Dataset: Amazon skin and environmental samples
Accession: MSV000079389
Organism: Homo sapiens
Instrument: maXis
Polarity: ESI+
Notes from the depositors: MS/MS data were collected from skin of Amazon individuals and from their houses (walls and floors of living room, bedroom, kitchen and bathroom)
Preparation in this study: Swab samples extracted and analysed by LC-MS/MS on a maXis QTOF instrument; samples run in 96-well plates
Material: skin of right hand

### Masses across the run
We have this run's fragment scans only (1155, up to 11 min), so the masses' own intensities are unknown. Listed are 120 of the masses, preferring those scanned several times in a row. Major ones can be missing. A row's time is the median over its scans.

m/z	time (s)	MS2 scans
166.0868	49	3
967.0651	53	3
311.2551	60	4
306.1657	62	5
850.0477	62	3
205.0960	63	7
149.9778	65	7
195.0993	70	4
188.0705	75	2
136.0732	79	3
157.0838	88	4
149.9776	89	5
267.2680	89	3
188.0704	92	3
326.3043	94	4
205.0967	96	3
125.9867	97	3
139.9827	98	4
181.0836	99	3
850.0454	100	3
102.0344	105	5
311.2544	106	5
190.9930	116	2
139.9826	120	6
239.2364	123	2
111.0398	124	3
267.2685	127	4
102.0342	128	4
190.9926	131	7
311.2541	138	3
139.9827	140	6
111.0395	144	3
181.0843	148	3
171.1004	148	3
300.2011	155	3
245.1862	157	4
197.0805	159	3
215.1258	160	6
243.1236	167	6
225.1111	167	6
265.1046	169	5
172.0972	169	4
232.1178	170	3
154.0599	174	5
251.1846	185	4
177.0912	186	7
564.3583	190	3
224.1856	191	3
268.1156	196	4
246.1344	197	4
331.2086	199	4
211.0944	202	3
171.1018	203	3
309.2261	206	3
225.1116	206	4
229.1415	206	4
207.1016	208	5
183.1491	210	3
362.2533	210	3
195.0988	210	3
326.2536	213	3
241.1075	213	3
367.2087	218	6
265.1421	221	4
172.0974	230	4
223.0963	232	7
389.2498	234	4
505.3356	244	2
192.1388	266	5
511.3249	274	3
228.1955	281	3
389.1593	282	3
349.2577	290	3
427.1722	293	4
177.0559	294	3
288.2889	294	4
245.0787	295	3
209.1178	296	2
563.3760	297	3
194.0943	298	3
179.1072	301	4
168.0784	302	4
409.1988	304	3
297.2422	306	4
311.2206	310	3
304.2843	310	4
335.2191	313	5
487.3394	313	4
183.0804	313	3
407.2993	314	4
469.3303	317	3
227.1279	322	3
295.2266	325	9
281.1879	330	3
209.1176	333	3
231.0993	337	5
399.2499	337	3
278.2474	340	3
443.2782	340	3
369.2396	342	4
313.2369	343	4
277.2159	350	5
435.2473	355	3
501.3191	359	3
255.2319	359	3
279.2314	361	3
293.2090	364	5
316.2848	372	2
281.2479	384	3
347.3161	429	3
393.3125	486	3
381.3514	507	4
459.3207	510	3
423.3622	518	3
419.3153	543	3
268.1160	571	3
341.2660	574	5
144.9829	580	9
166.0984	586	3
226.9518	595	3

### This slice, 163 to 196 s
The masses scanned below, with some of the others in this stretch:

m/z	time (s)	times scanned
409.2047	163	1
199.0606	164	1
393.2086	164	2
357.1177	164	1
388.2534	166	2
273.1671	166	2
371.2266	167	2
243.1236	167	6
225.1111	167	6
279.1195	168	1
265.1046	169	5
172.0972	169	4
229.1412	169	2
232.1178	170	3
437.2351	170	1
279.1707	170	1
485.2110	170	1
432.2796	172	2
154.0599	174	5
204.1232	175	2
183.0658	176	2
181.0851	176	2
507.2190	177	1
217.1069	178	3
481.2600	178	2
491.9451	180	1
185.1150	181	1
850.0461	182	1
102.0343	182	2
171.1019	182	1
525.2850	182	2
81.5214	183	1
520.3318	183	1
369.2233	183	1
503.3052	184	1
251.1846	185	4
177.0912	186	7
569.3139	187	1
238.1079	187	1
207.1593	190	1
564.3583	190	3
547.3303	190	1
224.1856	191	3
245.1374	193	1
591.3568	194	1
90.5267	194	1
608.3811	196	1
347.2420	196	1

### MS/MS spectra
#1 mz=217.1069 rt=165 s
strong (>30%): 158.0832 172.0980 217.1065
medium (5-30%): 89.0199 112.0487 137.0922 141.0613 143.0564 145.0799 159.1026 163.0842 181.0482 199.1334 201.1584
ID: Ion formula probably C10H17O5+. This scan alone may not settle the call. Much of the strong signal is not assigned to this ion.

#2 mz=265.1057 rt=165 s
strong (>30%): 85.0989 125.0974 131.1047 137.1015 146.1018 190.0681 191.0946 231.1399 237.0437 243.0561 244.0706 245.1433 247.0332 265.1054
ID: Ion formula probably C12H18NaO5+. This ion alone may not settle the call. Much of the strong signal is not assigned to this ion.

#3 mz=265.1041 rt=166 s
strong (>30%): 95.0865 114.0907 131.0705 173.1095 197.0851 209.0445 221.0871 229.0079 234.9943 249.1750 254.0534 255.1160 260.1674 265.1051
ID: Ion formula probably C12H18NaO5+. This ion alone may not settle the call. Much of the strong signal is not assigned to this ion.

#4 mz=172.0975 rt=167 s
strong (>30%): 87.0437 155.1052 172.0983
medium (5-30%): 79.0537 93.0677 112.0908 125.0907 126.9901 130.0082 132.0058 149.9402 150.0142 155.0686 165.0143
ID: Small ions: 87.0437 C4H7O2+, 79.0537 C6H7+.

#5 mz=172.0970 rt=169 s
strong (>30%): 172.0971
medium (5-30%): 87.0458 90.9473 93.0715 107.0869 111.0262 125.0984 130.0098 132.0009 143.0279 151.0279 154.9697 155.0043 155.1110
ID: Ion formula probably C8H14NO3+.

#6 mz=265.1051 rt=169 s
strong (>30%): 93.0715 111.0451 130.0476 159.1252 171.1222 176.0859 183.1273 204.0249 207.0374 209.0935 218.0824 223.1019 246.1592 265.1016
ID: Small ions: 111.0451 C6H7O2+.

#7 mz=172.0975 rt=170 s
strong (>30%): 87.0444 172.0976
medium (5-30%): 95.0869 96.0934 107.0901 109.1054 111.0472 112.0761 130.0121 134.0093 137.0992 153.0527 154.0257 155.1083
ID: Ion formula probably C8H14NO3+. This scan alone may not settle the call.

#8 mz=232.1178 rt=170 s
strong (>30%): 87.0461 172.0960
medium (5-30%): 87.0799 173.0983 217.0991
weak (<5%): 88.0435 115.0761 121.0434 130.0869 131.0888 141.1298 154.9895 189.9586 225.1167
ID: Likely formula C10H17NO5 ([M+H]+, ion C10H18NO5+).
Peak formulas, by exact mass: m/z 172.0960 C8H14NO3+ (C2H4O2 lost); m/z 115.0761 C6H11O2+ (C4H7NO3 lost); m/z 87.0799 C5H11O+ (C5H7NO4 lost)
Ranked candidates for C10H17NO5 [M+H]+: 2-[acetyl(2-acetyloxyethyl)amino]ethyl acetate, CC(=O)OCCN(CCOC(C)=O)C(C)=O, p=0.37; none of these, p=0.63

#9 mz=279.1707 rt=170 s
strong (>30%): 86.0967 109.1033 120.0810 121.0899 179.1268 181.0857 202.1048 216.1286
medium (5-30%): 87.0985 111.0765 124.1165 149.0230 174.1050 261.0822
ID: Likely formula C15H22N2O3 ([M+H]+, ion C15H23N2O3+).

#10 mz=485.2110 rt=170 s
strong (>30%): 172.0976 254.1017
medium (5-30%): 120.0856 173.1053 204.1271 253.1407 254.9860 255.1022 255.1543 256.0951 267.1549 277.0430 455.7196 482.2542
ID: Appears at about the same time as scan 8, and together they fit one molecule, C10H17NO5, as [M+H]+ there and [2M+Na]+ here. From this scan alone: Small ions: 172.0976 C8H14NO3+.

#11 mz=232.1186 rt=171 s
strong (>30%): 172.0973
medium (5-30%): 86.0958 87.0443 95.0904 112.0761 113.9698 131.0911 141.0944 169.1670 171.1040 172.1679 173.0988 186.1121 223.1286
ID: Likely formula C10H17NO5 ([M+H]+, ion C10H18NO5+).
Peak formulas, by exact mass: m/z 186.1121 C9H16NO3+ (CH2O2 lost); m/z 172.0973 C8H14NO3+ (C2H4O2 lost); m/z 112.0761 C6H10NO+ (C4H8O4 lost); m/z 87.0443 C4H7O2+ (C6H11NO3 lost); m/z 86.0958 C5H12N+ (C5H6O5 lost)

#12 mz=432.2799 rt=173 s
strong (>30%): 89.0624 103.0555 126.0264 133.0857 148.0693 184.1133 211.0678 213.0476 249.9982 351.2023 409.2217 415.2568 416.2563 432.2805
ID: Composition C18H42NO10+; not identified further. This scan alone may not settle the call. Much of the strong signal is not assigned to this ion.

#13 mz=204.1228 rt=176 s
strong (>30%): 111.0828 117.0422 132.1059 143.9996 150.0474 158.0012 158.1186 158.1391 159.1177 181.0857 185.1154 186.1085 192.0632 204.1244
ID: Ion formula probably C9H18NO4+. Much of the strong signal is not assigned to this ion.

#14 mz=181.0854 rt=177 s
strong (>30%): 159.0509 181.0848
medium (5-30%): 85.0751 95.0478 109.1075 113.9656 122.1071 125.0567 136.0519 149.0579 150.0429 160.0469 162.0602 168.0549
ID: Composition C10H13O3+; not identified further. This scan alone may not settle the call. Much of the strong signal is not assigned to this ion.

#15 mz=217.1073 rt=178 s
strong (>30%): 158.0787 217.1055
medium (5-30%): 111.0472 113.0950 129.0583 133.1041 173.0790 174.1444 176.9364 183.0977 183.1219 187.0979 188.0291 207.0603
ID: Ion formula probably C10H17O5+. This scan alone may not settle the call. Much of the strong signal is not assigned to this ion.

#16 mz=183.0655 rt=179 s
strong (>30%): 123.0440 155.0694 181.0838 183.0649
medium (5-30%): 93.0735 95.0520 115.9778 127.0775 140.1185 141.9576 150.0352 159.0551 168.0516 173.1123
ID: Composition C9H11O4+; not identified further. Much of the strong signal is not assigned to this ion.

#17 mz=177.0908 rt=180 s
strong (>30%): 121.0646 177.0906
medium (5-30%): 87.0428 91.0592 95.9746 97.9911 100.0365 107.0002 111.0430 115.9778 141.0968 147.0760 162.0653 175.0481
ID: Likely formula C11H12O2 ([M+H]+, ion C11H13O2+). Much of the strong signal is not assigned to this ion.

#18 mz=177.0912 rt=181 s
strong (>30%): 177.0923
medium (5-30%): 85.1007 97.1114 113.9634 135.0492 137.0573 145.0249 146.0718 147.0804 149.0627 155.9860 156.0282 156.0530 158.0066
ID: Ion formula probably C11H13O2+.

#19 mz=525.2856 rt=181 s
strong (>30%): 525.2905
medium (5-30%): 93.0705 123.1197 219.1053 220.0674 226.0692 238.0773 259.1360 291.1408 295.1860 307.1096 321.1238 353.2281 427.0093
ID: Ion formula probably C22H46NaO12+. This ion alone may not settle the call.

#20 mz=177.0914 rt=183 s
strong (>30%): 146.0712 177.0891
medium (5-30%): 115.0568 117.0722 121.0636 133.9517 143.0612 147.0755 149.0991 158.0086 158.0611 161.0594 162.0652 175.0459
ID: Not annotated.

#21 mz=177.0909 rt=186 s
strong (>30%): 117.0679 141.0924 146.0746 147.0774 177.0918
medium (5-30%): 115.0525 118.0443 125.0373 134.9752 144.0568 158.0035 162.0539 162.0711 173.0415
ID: Ion formula probably C11H13O2+. Much of the strong signal is not assigned to this ion.

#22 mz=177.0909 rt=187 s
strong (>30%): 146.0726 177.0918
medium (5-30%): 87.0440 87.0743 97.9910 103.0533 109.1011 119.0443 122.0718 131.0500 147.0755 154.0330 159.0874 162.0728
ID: Likely formula C11H12O2 ([M+H]+, ion C11H13O2+).

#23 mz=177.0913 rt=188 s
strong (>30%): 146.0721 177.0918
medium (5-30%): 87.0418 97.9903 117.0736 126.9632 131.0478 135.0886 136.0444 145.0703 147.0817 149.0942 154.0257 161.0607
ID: Likely formula C11H12O2 ([M+H]+, ion C11H13O2+).

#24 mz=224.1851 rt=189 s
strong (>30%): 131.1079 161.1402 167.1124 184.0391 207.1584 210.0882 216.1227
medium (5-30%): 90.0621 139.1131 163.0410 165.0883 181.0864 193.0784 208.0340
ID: Ion formula probably C10H26NO4+. Much of the strong signal is not assigned to this ion.

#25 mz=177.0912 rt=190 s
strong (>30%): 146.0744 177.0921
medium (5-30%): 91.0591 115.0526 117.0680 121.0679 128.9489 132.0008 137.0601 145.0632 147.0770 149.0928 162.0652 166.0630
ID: Ion formula probably C11H13O2+.

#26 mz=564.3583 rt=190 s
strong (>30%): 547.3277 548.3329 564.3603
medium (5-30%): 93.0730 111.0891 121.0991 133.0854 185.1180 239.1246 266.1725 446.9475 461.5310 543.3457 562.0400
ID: Ion formula probably C24H54NO13+. This scan alone may not settle the call.

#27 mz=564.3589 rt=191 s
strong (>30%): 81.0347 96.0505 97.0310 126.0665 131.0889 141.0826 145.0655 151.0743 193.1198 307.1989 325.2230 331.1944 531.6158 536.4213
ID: Ion formula probably C24H54NO13+. This scan alone may not settle the call. Much of the strong signal is not assigned to this ion.

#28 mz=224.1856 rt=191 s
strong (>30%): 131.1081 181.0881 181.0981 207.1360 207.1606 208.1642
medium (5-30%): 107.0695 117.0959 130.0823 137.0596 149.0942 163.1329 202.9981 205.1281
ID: Ion formula probably C10H26NO4+. Much of the strong signal is not assigned to this ion.

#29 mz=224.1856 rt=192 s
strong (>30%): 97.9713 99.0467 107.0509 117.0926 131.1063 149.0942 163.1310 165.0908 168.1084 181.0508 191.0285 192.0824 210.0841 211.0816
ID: Ion formula probably C10H26NO4+. This scan alone may not settle the call. Much of the strong signal is not assigned to this ion.

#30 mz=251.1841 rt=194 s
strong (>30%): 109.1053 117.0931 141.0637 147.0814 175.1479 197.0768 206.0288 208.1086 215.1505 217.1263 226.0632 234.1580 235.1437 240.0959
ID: Mass differences fit NH3 to 234.1580.

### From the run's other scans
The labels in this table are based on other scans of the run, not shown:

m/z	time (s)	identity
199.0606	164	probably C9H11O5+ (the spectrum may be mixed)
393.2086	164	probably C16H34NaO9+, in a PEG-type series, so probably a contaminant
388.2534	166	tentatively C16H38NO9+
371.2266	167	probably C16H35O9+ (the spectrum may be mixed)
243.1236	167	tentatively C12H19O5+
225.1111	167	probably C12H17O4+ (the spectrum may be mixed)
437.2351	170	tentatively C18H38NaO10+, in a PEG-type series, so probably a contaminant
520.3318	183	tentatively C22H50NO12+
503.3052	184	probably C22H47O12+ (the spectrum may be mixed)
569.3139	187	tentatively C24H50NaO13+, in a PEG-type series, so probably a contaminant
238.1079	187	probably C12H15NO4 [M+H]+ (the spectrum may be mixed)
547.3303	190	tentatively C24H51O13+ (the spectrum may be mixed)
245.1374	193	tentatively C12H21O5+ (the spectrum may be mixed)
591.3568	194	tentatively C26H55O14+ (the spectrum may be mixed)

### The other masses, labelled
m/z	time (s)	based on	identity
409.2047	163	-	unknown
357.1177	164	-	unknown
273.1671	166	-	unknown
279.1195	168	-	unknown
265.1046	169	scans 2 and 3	tentatively C12H18NaO5+ (the spectrum may be mixed)
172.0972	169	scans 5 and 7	tentatively C8H14NO3+
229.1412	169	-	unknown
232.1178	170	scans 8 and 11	probably C10H17NO5 [M+H]+
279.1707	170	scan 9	probably C15H22N2O3 [M+H]+
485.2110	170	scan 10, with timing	probably [2M+Na]+ of the molecule that gives 232.1178 (C10H17NO5)
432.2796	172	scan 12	probably C18H42NO10+ (the spectrum may be mixed)
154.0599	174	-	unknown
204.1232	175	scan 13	tentatively C9H18NO4+ (the spectrum may be mixed)
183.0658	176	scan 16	probably C9H11O4+ (the spectrum may be mixed)
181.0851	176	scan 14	probably C10H13O3+ (the spectrum may be mixed)
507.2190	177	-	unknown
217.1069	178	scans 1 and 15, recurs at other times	tentatively C10H17O5+ (the spectrum may be mixed) (perhaps background, or a peak's tail)
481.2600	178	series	likely a PEG-type polymer or detergent, in a series with steps of C2H4O
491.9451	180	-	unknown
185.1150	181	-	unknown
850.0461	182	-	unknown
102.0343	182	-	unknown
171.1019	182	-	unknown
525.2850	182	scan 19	tentatively C22H46NaO12+, in a PEG-type series, so probably a contaminant
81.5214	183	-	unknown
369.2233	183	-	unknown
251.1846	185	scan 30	unknown
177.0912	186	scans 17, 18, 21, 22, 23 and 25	probably C11H12O2 [M+H]+ (the spectrum may be mixed)
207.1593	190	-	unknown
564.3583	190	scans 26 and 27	tentatively C24H54NO13+
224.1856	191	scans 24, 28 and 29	tentatively C10H26NO4+ (the spectrum may be mixed)
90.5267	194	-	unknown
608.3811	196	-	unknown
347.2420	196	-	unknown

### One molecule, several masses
- At 170 s, 2 masses probably come from one molecule, C10H17NO5: 232.1178 [M+H]+ and 485.2110 [2M+Na]+.